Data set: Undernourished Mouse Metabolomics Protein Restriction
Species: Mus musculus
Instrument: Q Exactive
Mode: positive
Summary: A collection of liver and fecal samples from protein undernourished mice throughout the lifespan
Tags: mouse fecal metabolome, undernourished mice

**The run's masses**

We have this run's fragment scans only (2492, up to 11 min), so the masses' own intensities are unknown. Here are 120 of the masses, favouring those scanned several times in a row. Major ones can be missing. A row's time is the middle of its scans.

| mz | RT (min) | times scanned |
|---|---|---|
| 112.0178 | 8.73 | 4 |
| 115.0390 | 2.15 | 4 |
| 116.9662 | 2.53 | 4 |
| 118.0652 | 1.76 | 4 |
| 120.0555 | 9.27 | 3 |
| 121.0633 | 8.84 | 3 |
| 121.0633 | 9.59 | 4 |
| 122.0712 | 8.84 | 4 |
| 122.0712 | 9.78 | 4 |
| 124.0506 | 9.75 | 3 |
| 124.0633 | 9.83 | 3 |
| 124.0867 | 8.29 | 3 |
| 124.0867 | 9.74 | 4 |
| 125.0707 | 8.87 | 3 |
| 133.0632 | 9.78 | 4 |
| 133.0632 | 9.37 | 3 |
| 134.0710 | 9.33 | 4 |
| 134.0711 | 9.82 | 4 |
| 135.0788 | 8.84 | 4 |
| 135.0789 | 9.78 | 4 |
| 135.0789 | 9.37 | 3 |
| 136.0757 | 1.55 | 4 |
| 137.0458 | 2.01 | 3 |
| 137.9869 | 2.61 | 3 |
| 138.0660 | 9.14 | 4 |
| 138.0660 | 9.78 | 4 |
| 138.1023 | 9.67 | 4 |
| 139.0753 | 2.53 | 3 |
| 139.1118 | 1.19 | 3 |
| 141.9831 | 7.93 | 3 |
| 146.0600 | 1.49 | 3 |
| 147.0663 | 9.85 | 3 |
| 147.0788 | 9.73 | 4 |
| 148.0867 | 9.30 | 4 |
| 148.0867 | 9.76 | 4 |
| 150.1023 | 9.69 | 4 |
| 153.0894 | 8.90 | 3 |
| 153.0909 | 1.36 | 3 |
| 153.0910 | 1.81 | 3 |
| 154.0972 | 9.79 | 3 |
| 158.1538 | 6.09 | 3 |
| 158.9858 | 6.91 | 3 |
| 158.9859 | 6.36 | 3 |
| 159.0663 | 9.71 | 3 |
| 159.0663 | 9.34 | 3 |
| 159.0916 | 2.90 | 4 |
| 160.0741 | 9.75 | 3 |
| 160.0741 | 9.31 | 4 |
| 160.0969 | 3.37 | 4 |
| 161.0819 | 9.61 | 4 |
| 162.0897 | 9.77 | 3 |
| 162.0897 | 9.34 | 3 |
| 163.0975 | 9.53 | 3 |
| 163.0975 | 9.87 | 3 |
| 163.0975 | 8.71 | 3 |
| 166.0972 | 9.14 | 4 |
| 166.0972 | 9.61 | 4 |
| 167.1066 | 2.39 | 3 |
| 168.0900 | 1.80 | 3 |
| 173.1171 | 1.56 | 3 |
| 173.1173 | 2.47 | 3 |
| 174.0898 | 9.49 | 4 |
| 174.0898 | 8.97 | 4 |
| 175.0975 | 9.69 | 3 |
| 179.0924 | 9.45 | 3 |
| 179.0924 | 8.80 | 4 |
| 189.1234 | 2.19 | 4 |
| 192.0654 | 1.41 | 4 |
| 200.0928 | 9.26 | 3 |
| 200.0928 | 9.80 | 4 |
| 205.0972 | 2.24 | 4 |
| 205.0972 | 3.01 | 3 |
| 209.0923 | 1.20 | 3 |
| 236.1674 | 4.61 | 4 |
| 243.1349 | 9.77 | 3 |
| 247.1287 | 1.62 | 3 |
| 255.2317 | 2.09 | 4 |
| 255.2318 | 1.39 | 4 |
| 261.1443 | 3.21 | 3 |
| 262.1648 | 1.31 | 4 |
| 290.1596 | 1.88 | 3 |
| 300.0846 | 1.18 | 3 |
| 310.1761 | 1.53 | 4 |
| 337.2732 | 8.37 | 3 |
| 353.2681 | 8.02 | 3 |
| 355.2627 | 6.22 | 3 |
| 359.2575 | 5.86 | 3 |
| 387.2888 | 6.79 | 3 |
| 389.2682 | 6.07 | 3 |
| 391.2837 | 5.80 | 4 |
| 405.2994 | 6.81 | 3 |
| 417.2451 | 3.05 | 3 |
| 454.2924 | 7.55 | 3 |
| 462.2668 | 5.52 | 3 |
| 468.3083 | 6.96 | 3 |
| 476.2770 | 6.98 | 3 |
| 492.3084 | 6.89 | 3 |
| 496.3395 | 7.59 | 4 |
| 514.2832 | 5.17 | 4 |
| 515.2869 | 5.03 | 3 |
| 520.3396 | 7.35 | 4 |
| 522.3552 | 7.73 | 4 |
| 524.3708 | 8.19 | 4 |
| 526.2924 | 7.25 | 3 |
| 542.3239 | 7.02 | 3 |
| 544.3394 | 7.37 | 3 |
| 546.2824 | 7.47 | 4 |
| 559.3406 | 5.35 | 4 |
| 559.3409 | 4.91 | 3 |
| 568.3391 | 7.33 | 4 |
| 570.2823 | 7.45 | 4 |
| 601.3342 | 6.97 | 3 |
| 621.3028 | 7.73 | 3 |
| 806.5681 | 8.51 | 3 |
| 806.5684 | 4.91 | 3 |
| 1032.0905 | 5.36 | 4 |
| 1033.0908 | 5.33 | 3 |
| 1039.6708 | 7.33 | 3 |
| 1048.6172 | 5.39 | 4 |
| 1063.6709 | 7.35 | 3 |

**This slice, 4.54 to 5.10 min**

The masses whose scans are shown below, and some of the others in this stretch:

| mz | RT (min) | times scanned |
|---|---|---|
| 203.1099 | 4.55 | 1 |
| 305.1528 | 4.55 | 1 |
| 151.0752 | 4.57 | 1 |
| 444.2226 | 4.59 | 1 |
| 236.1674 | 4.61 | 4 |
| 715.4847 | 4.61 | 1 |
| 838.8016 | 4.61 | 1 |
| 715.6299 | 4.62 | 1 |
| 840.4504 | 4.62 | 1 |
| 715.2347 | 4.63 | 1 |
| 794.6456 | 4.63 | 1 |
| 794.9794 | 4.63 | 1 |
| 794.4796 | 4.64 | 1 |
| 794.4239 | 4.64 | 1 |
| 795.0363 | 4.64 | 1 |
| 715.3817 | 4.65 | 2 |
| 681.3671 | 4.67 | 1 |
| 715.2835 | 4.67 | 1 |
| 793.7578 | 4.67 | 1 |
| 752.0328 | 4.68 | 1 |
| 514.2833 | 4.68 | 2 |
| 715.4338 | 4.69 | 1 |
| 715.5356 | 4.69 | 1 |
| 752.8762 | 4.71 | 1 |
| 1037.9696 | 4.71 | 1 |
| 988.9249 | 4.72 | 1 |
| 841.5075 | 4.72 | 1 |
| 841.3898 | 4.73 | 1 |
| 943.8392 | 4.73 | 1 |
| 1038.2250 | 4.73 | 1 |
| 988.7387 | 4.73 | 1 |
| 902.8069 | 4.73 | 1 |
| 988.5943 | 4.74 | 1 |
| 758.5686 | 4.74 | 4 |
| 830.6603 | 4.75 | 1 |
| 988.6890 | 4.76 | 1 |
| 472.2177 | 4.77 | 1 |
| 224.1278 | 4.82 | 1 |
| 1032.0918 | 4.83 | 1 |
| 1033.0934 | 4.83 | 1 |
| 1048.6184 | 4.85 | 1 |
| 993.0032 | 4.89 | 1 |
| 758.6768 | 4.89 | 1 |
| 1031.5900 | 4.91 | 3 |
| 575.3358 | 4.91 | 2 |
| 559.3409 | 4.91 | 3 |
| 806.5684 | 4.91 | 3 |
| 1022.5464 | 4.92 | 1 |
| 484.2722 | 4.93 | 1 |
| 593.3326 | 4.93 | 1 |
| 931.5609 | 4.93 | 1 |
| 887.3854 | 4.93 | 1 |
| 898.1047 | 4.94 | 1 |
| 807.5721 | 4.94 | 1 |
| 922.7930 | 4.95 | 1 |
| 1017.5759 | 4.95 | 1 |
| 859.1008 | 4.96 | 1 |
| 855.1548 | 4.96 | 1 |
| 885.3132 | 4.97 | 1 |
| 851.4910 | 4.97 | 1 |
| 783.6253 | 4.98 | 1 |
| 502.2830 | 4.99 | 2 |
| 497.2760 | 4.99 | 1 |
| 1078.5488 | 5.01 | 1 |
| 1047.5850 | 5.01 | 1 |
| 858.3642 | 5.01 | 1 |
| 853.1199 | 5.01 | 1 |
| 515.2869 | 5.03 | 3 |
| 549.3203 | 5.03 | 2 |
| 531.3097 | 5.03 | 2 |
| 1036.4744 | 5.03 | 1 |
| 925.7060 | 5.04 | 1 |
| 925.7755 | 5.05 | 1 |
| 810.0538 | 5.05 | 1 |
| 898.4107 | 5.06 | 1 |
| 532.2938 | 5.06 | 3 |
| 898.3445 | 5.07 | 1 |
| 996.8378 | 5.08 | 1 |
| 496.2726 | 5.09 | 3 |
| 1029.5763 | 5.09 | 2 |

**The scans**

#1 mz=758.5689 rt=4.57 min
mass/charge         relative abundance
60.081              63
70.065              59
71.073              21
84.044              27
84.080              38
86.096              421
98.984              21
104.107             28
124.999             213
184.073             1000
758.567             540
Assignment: [M+H]+ of PC 34:2, C42H80NO8P (rule-based lipid annotation).
Annotated peaks:
- 60.081 = C3H10N+
- 70.065 = C4H8N+
- 86.096 = C5H12N+
- 124.999 = C2H6O4P+
- 184.073 = C5H15NO4P+
- 758.567 = C42H81NO8P+ (precursor)

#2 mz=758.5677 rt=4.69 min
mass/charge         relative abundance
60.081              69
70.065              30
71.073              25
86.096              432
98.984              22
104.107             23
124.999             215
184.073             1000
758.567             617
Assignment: Lipid: PC 34:2 (C42H80NO8P, [M+H]+).
Annotated peaks:
- 60.081 = C3H10N+
- 86.096 = C5H12N+
- 124.999 = C2H6O4P+
- 184.073 = C5H15NO4P+
- 758.567 = C42H81NO8P+ (precursor)

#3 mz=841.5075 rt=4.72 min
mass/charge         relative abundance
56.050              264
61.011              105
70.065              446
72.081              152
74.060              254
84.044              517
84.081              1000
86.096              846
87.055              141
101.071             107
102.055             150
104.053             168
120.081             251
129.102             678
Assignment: By mass alone: 129.102 C6H13N2O+, 120.081 C8H10N+, 102.055 C4H8NO2+, 101.071 C4H9N2O+, 87.055 C3H7N2O+, 86.096 C5H12N+, 84.081 C5H10N+, 84.044 C4H6NO+, 74.060 C3H8NO+, 72.081 C4H10N+, 70.065 C4H8N+, 56.050 C3H6N+. Often a marker: 120.081 (phenylalanine immonium), 86.096 (leucine or isoleucine immonium), 84.081 (lysine or pipecolate immonium); isomers are possible.

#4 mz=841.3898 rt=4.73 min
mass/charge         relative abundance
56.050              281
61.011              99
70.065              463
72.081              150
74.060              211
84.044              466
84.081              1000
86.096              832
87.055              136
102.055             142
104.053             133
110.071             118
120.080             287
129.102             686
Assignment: By mass alone: 129.102 C6H13N2O+, 120.080 C8H10N+, 110.071 C5H8N3+, 102.055 C4H8NO2+, 87.055 C3H7N2O+, 86.096 C5H12N+, 84.081 C5H10N+, 84.044 C4H6NO+, 74.060 C3H8NO+, 72.081 C4H10N+, 70.065 C4H8N+, 56.050 C3H6N+. Often a marker: 120.080 (phenylalanine immonium), 86.096 (leucine or isoleucine immonium), 84.081 (lysine or pipecolate immonium); isomers are possible.

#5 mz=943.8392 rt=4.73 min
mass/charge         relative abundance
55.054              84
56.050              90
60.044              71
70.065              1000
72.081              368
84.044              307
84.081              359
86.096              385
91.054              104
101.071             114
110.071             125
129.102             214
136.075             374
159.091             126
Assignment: By mass alone: 159.091 C10H11N2+, 136.075 C8H10NO+, 129.102 C6H13N2O+, 110.071 C5H8N3+, 101.071 C4H9N2O+, 91.054 C7H7+, 86.096 C5H12N+, 84.081 C5H10N+, 84.044 C4H6NO+, 72.081 C4H10N+, 70.065 C4H8N+, 60.044 C2H6NO+, 56.050 C3H6N+, 55.054 C4H7+. Often a marker: 136.075 (tyrosine immonium), 86.096 (leucine or isoleucine immonium), 84.081 (lysine or pipecolate immonium); isomers are possible.

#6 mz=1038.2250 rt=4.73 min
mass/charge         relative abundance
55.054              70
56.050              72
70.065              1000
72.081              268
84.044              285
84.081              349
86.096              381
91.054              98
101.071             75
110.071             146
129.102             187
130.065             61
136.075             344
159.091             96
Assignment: By mass alone: 159.091 C10H11N2+, 136.075 C8H10NO+, 130.065 C9H8N+, 129.102 C6H13N2O+, 110.071 C5H8N3+, 101.071 C4H9N2O+, 91.054 C7H7+, 86.096 C5H12N+, 84.081 C5H10N+, 84.044 C4H6NO+, 72.081 C4H10N+, 70.065 C4H8N+, 56.050 C3H6N+, 55.054 C4H7+. Often a marker: 136.075 (tyrosine immonium), 86.096 (leucine or isoleucine immonium), 84.081 (lysine or pipecolate immonium); isomers are possible.

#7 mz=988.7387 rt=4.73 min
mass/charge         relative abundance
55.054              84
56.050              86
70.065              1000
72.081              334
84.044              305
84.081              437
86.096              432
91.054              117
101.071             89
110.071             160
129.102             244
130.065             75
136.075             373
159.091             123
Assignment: By mass alone: 159.091 C10H11N2+, 136.075 C8H10NO+, 130.065 C9H8N+, 129.102 C6H13N2O+, 110.071 C5H8N3+, 101.071 C4H9N2O+, 91.054 C7H7+, 86.096 C5H12N+, 84.081 C5H10N+, 84.044 C4H6NO+, 72.081 C4H10N+, 70.065 C4H8N+, 56.050 C3H6N+, 55.054 C4H7+. Often a marker: 136.075 (tyrosine immonium), 110.071 (histidine immonium), 86.096 (leucine or isoleucine immonium); isomers are possible.

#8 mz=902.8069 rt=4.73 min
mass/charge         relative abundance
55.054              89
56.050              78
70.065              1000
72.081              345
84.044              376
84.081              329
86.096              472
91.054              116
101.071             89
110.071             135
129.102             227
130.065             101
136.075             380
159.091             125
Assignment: By mass alone: 159.091 C10H11N2+, 136.075 C8H10NO+, 130.065 C9H8N+, 129.102 C6H13N2O+, 110.071 C5H8N3+, 101.071 C4H9N2O+, 91.054 C7H7+, 86.096 C5H12N+, 84.081 C5H10N+, 84.044 C4H6NO+, 72.081 C4H10N+, 70.065 C4H8N+, 56.050 C3H6N+, 55.054 C4H7+. Often a marker: 136.075 (tyrosine immonium), 86.096 (leucine or isoleucine immonium), 84.081 (lysine or pipecolate immonium); isomers are possible.

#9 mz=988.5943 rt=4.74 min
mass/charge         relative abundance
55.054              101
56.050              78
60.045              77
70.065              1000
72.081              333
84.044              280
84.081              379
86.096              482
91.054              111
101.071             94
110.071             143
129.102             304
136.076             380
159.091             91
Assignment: By mass alone: 159.091 C10H11N2+, 136.076 C8H10NO+, 129.102 C6H13N2O+, 110.071 C5H8N3+, 101.071 C4H9N2O+, 91.054 C7H7+, 86.096 C5H12N+, 84.081 C5H10N+, 84.044 C4H6NO+, 72.081 C4H10N+, 70.065 C4H8N+, 60.045 C2H6NO+, 56.050 C3H6N+, 55.054 C4H7+. Often a marker: 136.076 (tyrosine immonium), 86.096 (leucine or isoleucine immonium), 84.081 (lysine or pipecolate immonium); isomers are possible.

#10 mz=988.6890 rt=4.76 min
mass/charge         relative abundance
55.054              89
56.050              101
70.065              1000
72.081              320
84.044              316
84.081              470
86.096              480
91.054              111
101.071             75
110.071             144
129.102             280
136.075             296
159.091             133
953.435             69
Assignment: By mass alone: 159.091 C10H11N2+, 136.075 C8H10NO+, 129.102 C6H13N2O+, 110.071 C5H8N3+, 101.071 C4H9N2O+, 91.054 C7H7+, 86.096 C5H12N+, 84.081 C5H10N+, 84.044 C4H6NO+, 72.081 C4H10N+, 70.065 C4H8N+, 56.050 C3H6N+, 55.054 C4H7+. Often a marker: 136.075 (tyrosine immonium), 86.096 (leucine or isoleucine immonium), 84.081 (lysine or pipecolate immonium); isomers are possible.

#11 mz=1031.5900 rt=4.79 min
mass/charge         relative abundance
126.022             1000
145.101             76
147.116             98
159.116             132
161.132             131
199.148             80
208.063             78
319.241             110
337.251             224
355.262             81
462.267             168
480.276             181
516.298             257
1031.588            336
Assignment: Composition C52H91N2O14S2+; not identified further. (p = 0.99). Class: Steroids and steroid derivatives.
Annotated peaks:
- 126.022 = C2H8NO3S+
- 145.101 = C11H13+
- 147.116 = C11H15+
- 159.116 = C12H15+
- 161.132 = C12H17+
- 199.148 = C15H19+
- 208.063 = C7H14NO4S+
- 355.262 = C24H35O2+
- 462.267 = C26H40NO4S+
- 480.276 = C26H42NO5S+
- 516.298 = C26H46NO7S+
- 1031.588 = C52H91N2O14S2+ (precursor)

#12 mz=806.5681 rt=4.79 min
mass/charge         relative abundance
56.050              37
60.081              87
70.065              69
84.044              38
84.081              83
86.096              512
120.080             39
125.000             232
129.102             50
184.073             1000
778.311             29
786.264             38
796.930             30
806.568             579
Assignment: phosphatidylcholine; PC 38:6; C46H80NO8P; [M+H]+. Sum composition; the individual chains are not resolved.
Annotated peaks:
- 60.081 = C3H10N+
- 70.065 = C4H8N+
- 84.081 = C5H10N+
- 86.096 = C5H12N+
- 125.000 = C2H6O4P+
- 184.073 = C5H15NO4P+
- 806.568 = C46H81NO8P+ (precursor)

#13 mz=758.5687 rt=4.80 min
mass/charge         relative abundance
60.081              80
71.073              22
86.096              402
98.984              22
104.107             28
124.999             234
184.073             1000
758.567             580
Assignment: PC 34:2, C42H80NO8P, [M+H]+; phosphatidylcholine by its class-specific fragments.
Annotated peaks:
- 60.081 = C3H10N+
- 86.096 = C5H12N+
- 124.999 = C2H6O4P+
- 184.073 = C5H15NO4P+
- 758.567 = C42H81NO8P+ (precursor)

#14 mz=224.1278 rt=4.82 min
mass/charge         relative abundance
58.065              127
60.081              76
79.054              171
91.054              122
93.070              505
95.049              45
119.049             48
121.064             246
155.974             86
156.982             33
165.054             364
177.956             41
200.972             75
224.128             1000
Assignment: Composition C12H18NO3+; not identified further. (p = 1.00).
Structure candidates for C12H18NO3 [M]+, most likely first:
- tyrosine betaine, C[N+](C)(C)C(Cc1ccc(O)cc1)C(=O)O: 0.10
- C[N+](C)(C)CC(OC(=O)O)c1ccccc1 (in silico): 0.05
- other: 0.85
Annotated peaks:
- 58.065 = C3H8N+
- 60.081 = C3H10N+
- 79.054 = C6H7+
- 91.054 = C7H7+
- 93.070 = C7H9+
- 95.049 = C6H7O+
- 119.049 = C8H7O+
- 121.064 = C8H9O+
- 165.054 = C9H9O3+
- 224.128 = C12H18NO3+ (precursor)

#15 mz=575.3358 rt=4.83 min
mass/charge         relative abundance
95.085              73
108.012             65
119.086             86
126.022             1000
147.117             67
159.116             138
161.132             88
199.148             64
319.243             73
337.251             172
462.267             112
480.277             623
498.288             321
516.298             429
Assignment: C28H51N2O8S+; most likely C28H47NO8S as [M+NH4]+. No structure assigned. (p = 0.93). Class: Steroids and steroid derivatives.
Annotated peaks:
- 95.085 = C7H11+
- 108.012 = C2H6NO2S+
- 119.086 = C9H11+
- 126.022 = C2H8NO3S+
- 147.117 = C11H15+
- 159.116 = C12H15+
- 161.132 = C12H17+
- 199.148 = C15H19+
- 337.251 = C16H37N2O3S+
- 462.267 = C26H40NO4S+
- 480.277 = C26H42NO5S+
- 498.288 = C26H44NO6S+
- 516.298 = C26H46NO7S+

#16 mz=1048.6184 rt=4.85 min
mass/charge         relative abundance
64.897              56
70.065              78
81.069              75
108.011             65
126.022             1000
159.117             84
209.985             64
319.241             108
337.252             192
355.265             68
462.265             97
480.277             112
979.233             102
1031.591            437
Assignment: Best ion formula, uncertain: C52H94N3O14S2+. This ion alone may not settle the call. (p = 0.89).
Annotated peaks:
- 70.065 = C4H8N+
- 81.069 = C6H9+
- 108.011 = C2H6NO2S+
- 126.022 = C2H8NO3S+
- 159.117 = C12H15+
- 355.265 = C21H39O2S+
- 480.277 = C26H42NO5S+
- 1031.591 = C52H91N2O14S2+

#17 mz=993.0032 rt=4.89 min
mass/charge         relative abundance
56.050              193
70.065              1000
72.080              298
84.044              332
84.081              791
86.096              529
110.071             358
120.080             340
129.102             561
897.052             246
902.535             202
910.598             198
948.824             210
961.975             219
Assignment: By mass alone: 129.102 C6H13N2O+, 120.080 C8H10N+, 110.071 C5H8N3+, 86.096 C5H12N+, 84.081 C5H10N+, 84.044 C4H6NO+, 72.080 C4H10N+, 70.065 C4H8N+, 56.050 C3H6N+. Often a marker: 120.080 (phenylalanine immonium), 110.071 (histidine immonium), 86.096 (leucine or isoleucine immonium); isomers are possible.

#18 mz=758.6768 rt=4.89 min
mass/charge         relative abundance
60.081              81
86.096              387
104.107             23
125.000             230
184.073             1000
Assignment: By mass alone: 86.096 C5H12N+, 60.081 C3H10N+. Formula candidates: C45H93NO5P+, score 0.32.

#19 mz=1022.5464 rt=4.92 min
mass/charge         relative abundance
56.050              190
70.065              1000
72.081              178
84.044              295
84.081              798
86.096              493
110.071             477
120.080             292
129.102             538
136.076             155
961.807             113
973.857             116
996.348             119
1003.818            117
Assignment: By mass alone: 136.076 C8H10NO+, 129.102 C6H13N2O+, 120.080 C8H10N+, 110.071 C5H8N3+, 86.096 C5H12N+, 84.081 C5H10N+, 84.044 C4H6NO+, 72.081 C4H10N+, 70.065 C4H8N+, 56.050 C3H6N+. Often a marker: 136.076 (tyrosine immonium), 120.080 (phenylalanine immonium), 110.071 (histidine immonium); isomers are possible.

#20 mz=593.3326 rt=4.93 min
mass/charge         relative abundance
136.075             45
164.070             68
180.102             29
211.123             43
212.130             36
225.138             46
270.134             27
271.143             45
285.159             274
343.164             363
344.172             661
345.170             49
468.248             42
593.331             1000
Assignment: C33H45N4O6+; most likely C33H44N4O6 as [M+H]+. No structure assigned. (p = 0.73). Class: Tetrapyrroles and derivatives.
Structure candidates for C33H44N4O6 [M+H]+, most likely first:
- CCC1=C(C)C(CC2=NC(=Cc3[nH]c(CC4NC(=O)C(C)C4CC)c(C)c3CCC(=O)O)C(CCC(=O)O)=C2C)NC1=O (in silico): 0.17
- other: 0.83
Annotated peaks:
- 136.075 = C8H10NO+
- 164.070 = C9H10NO2+
- 180.102 = C10H14NO2+
- 211.123 = C14H15N2+
- 225.138 = C15H17N2+
- 271.143 = C16H19N2O2+
- 285.159 = C17H21N2O2+
- 343.164 = C19H23N2O4+
- 344.172 = C19H24N2O4+•
- 468.248 = C26H34N3O5+
- 593.331 = C33H45N4O6+ (precursor)

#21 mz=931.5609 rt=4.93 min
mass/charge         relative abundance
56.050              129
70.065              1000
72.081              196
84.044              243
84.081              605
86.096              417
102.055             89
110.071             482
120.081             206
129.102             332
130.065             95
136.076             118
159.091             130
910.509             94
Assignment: By mass alone: 159.091 C10H11N2+, 136.076 C8H10NO+, 130.065 C9H8N+, 129.102 C6H13N2O+, 120.081 C8H10N+, 110.071 C5H8N3+, 102.055 C4H8NO2+, 86.096 C5H12N+, 84.081 C5H10N+, 84.044 C4H6NO+, 72.081 C4H10N+, 70.065 C4H8N+, 56.050 C3H6N+. Often a marker: 120.081 (phenylalanine immonium), 110.071 (histidine immonium), 86.096 (leucine or isoleucine immonium); isomers are possible.

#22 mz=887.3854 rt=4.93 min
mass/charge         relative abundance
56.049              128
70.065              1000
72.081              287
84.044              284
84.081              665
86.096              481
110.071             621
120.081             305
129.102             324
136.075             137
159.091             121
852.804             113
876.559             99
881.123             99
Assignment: By mass alone: 159.091 C10H11N2+, 136.075 C8H10NO+, 129.102 C6H13N2O+, 120.081 C8H10N+, 110.071 C5H8N3+, 86.096 C5H12N+, 84.081 C5H10N+, 84.044 C4H6NO+, 72.081 C4H10N+, 70.065 C4H8N+, 56.049 C3H6N+. Often a marker: 120.081 (phenylalanine immonium), 110.071 (histidine immonium), 86.096 (leucine or isoleucine immonium); isomers are possible.

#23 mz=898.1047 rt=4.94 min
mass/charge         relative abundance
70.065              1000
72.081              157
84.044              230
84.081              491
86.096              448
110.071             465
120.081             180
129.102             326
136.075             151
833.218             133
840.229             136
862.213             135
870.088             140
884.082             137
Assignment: By mass alone: 136.075 C8H10NO+, 129.102 C6H13N2O+, 120.081 C8H10N+, 110.071 C5H8N3+, 86.096 C5H12N+, 84.081 C5H10N+, 84.044 C4H6NO+, 72.081 C4H10N+, 70.065 C4H8N+. Often a marker: 136.075 (tyrosine immonium), 120.081 (phenylalanine immonium), 110.071 (histidine immonium); isomers are possible.

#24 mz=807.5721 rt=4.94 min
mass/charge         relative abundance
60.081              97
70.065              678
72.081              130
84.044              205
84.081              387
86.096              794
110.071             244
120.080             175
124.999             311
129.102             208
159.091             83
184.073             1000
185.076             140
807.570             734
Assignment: Tentatively the lipid PC 38:6 (C46H80NO8P, [M+H]+). The selected precursor is its M+1 isotope peak. (p = 0.62)

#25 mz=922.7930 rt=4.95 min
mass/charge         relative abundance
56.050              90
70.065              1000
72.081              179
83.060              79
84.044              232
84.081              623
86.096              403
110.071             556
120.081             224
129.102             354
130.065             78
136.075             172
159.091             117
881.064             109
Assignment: By mass alone: 159.091 C10H11N2+, 136.075 C8H10NO+, 130.065 C9H8N+, 129.102 C6H13N2O+, 120.081 C8H10N+, 110.071 C5H8N3+, 86.096 C5H12N+, 84.081 C5H10N+, 84.044 C4H6NO+, 83.060 C4H7N2+, 72.081 C4H10N+, 70.065 C4H8N+, 56.050 C3H6N+. Often a marker: 136.075 (tyrosine immonium), 120.081 (phenylalanine immonium), 110.071 (histidine immonium); isomers are possible.

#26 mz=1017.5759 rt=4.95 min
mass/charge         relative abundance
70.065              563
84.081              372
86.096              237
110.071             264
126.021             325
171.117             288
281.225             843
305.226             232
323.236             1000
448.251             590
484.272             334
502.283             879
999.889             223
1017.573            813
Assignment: By mass alone: 171.117 C13H15+, 110.071 C5H8N3+, 86.096 C5H12N+, 84.081 C5H10N+, 70.065 C4H8N+. Often a marker: 110.071 (histidine immonium), 86.096 (leucine or isoleucine immonium), 84.081 (lysine or pipecolate immonium); isomers are possible.

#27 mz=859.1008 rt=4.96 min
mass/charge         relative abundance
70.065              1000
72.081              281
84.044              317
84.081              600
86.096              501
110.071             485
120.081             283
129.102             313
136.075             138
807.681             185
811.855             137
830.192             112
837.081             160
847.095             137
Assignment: By mass alone: 136.075 C8H10NO+, 129.102 C6H13N2O+, 120.081 C8H10N+, 110.071 C5H8N3+, 86.096 C5H12N+, 84.081 C5H10N+, 84.044 C4H6NO+, 72.081 C4H10N+, 70.065 C4H8N+. Often a marker: 120.081 (phenylalanine immonium), 110.071 (histidine immonium), 86.096 (leucine or isoleucine immonium); isomers are possible.

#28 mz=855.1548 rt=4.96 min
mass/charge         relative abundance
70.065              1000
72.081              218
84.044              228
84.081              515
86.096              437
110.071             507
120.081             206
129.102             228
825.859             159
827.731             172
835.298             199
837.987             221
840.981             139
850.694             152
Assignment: By mass alone: 129.102 C6H13N2O+, 120.081 C8H10N+, 110.071 C5H8N3+, 86.096 C5H12N+, 84.081 C5H10N+, 84.044 C4H6NO+, 72.081 C4H10N+, 70.065 C4H8N+. Often a marker: 120.081 (phenylalanine immonium), 110.071 (histidine immonium), 86.096 (leucine or isoleucine immonium); isomers are possible.

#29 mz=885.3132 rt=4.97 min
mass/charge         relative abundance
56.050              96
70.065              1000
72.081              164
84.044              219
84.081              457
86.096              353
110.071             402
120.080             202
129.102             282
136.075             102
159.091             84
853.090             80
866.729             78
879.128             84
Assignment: By mass alone: 159.091 C10H11N2+, 136.075 C8H10NO+, 129.102 C6H13N2O+, 120.080 C8H10N+, 110.071 C5H8N3+, 86.096 C5H12N+, 84.081 C5H10N+, 84.044 C4H6NO+, 72.081 C4H10N+, 70.065 C4H8N+, 56.050 C3H6N+. Often a marker: 120.080 (phenylalanine immonium), 110.071 (histidine immonium), 86.096 (leucine or isoleucine immonium); isomers are possible.

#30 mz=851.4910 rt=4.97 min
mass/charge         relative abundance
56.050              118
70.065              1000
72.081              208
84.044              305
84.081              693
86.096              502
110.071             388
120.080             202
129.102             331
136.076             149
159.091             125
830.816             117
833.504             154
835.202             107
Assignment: By mass alone: 159.091 C10H11N2+, 136.076 C8H10NO+, 129.102 C6H13N2O+, 120.080 C8H10N+, 110.071 C5H8N3+, 86.096 C5H12N+, 84.081 C5H10N+, 84.044 C4H6NO+, 72.081 C4H10N+, 70.065 C4H8N+, 56.050 C3H6N+. Often a marker: 120.080 (phenylalanine immonium), 110.071 (histidine immonium), 86.096 (leucine or isoleucine immonium); isomers are possible.

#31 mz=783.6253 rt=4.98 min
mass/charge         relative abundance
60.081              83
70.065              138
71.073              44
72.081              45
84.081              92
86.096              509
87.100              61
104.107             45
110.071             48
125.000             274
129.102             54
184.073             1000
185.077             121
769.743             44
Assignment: By mass alone: 129.102 C6H13N2O+, 86.096 C5H12N+, 84.081 C5H10N+, 70.065 C4H8N+, 60.081 C3H10N+.

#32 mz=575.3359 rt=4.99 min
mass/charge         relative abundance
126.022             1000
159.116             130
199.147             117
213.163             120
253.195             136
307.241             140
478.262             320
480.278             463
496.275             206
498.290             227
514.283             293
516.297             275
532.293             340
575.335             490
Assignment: C28H51N2O8S+; most likely C28H47NO8S as [M+NH4]+. No structure assigned. (p = 0.84). Class: Steroids and steroid derivatives. This scan alone may not settle the call.
Annotated peaks:
- 126.022 = C2H8NO3S+
- 159.116 = C12H15+
- 199.147 = C15H19+
- 213.163 = C16H21+
- 253.195 = C19H25+
- 478.262 = C26H40NO5S+
- 480.278 = C26H42NO5S+
- 514.283 = C26H44NO7S+
- 516.297 = C26H46NO7S+
- 532.293 = C26H46NO8S+
- 575.335 = C28H51N2O8S+ (precursor)

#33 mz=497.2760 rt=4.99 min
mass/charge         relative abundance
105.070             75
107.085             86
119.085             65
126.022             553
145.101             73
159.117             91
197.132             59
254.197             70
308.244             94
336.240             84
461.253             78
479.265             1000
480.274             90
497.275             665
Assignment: Best ion formula, uncertain: C26H42NO6S+. The selected precursor is its M+1 isotope peak.

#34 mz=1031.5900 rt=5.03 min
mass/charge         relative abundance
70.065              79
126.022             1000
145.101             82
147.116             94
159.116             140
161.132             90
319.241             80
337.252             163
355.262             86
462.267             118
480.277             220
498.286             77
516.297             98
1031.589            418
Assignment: Composition C52H91N2O14S2+; not identified further. (p = 1.00). Class: Steroids and steroid derivatives.
Annotated peaks:
- 70.065 = C4H8N+
- 126.022 = C2H8NO3S+
- 145.101 = C11H13+
- 147.116 = C11H15+
- 159.116 = C12H15+
- 161.132 = C12H17+
- 355.262 = C24H35O2+
- 480.277 = C26H42NO5S+
- 516.297 = C26H46NO7S+
- 1031.589 = C52H91N2O14S2+ (precursor)

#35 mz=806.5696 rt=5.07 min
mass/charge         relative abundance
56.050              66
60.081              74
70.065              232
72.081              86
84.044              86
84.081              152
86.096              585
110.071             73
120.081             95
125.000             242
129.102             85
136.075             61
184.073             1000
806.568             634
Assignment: [M+H]+ of PC 38:6, C46H80NO8P (rule-based lipid annotation).
Annotated peaks:
- 56.050 = C3H6N+
- 60.081 = C3H10N+
- 70.065 = C4H8N+
- 72.081 = C4H10N+
- 84.044 = C4H6NO+
- 84.081 = C5H10N+
- 86.096 = C5H12N+
- 120.081 = C8H10N+
- 125.000 = C2H6O4P+
- 136.075 = C8H10NO+
- 184.073 = C5H15NO4P+
- 806.568 = C46H81NO8P+ (precursor)

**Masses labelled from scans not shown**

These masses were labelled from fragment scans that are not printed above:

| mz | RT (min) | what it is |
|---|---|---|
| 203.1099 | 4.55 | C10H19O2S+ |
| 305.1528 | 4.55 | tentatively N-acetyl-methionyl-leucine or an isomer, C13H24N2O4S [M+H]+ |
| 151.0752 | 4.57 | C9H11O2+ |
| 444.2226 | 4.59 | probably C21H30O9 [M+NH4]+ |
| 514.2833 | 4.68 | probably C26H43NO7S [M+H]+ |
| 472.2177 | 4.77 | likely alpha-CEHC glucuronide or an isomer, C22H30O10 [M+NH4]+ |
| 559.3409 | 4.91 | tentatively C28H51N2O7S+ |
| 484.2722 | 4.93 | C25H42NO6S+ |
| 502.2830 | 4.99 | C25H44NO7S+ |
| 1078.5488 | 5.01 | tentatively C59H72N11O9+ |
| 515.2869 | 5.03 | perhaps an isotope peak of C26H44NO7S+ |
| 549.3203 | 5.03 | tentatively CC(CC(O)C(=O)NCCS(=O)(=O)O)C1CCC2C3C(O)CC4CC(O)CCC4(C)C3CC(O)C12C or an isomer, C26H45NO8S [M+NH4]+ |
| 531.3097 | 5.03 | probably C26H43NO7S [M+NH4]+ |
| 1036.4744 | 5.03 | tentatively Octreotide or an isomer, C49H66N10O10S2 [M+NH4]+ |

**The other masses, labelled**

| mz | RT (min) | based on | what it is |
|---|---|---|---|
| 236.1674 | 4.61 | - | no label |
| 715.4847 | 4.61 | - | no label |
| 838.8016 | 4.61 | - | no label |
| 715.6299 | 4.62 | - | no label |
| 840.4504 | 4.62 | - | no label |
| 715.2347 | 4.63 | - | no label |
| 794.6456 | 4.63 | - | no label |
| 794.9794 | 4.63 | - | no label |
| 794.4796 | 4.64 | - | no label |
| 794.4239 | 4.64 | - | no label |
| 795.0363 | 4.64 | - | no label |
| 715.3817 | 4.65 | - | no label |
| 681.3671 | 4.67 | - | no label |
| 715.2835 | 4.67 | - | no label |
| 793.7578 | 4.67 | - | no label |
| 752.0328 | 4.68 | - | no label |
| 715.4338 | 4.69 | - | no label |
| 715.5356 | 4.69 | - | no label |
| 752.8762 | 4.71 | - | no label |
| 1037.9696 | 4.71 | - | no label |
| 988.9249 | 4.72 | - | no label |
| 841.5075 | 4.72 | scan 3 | no label |
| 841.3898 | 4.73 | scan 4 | no label |
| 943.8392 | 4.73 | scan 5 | no label |
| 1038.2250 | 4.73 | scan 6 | no label |
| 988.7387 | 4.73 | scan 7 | no label |
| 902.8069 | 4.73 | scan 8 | no label |
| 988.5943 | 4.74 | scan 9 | no label |
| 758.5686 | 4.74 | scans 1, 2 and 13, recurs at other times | PC 34:2, C42H80NO8P [M+H]+ (perhaps background, or a peak's tail) |
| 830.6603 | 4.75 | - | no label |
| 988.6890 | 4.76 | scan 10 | no label |
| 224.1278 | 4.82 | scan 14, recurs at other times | C12H18NO3+ (perhaps background, or a peak's tail) |
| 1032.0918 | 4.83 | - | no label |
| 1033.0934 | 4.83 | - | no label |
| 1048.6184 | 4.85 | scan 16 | tentatively C52H94N3O14S2+ |
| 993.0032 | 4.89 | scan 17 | no label |
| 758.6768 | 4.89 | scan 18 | no label |
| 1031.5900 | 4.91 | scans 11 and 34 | C52H91N2O14S2+ |
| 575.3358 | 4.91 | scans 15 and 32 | probably C28H47NO8S [M+NH4]+ |
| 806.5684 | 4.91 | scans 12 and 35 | PC 38:6, C46H80NO8P [M+H]+ |
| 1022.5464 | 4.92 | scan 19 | no label |
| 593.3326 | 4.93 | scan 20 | probably C33H44N4O6 [M+H]+ |
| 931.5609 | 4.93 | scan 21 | no label |
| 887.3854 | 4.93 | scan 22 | no label |
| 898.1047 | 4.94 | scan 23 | no label |
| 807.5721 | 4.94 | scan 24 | perhaps an isotope peak of C46H81NO8P+ |
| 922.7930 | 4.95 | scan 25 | no label |
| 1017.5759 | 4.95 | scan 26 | no label |
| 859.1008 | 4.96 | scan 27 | no label |
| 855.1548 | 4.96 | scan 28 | no label |
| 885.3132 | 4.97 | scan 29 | no label |
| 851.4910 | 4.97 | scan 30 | no label |
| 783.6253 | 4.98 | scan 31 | no label |
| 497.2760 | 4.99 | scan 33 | perhaps an isotope peak of C26H42NO6S+ |
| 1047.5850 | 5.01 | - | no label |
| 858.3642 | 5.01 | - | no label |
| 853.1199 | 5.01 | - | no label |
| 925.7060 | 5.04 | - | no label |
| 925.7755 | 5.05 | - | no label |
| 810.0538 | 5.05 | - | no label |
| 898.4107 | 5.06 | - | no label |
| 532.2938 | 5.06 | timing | probably [M+H]+ of the molecule that gives 549.3203 (C26H45NO8S) |
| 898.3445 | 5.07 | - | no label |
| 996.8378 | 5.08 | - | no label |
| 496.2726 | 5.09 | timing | probably [M+H-2H2O]+ of the molecule that gives 549.3203 (C26H45NO8S) |
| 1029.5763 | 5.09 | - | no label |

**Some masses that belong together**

- At 5.03 min, 3 masses probably come from one molecule, tentatively CC(CC(O)C(=O)NCCS(=O)(=O)O)C1CCC2C3C(O)CC4CC(O)CCC4(C)C3CC(O)C12C or an isomer (C26H45NO8S): 549.3203 [M+NH4]+, 532.2938 [M+H]+ and 496.2726 [M+H-2H2O]+.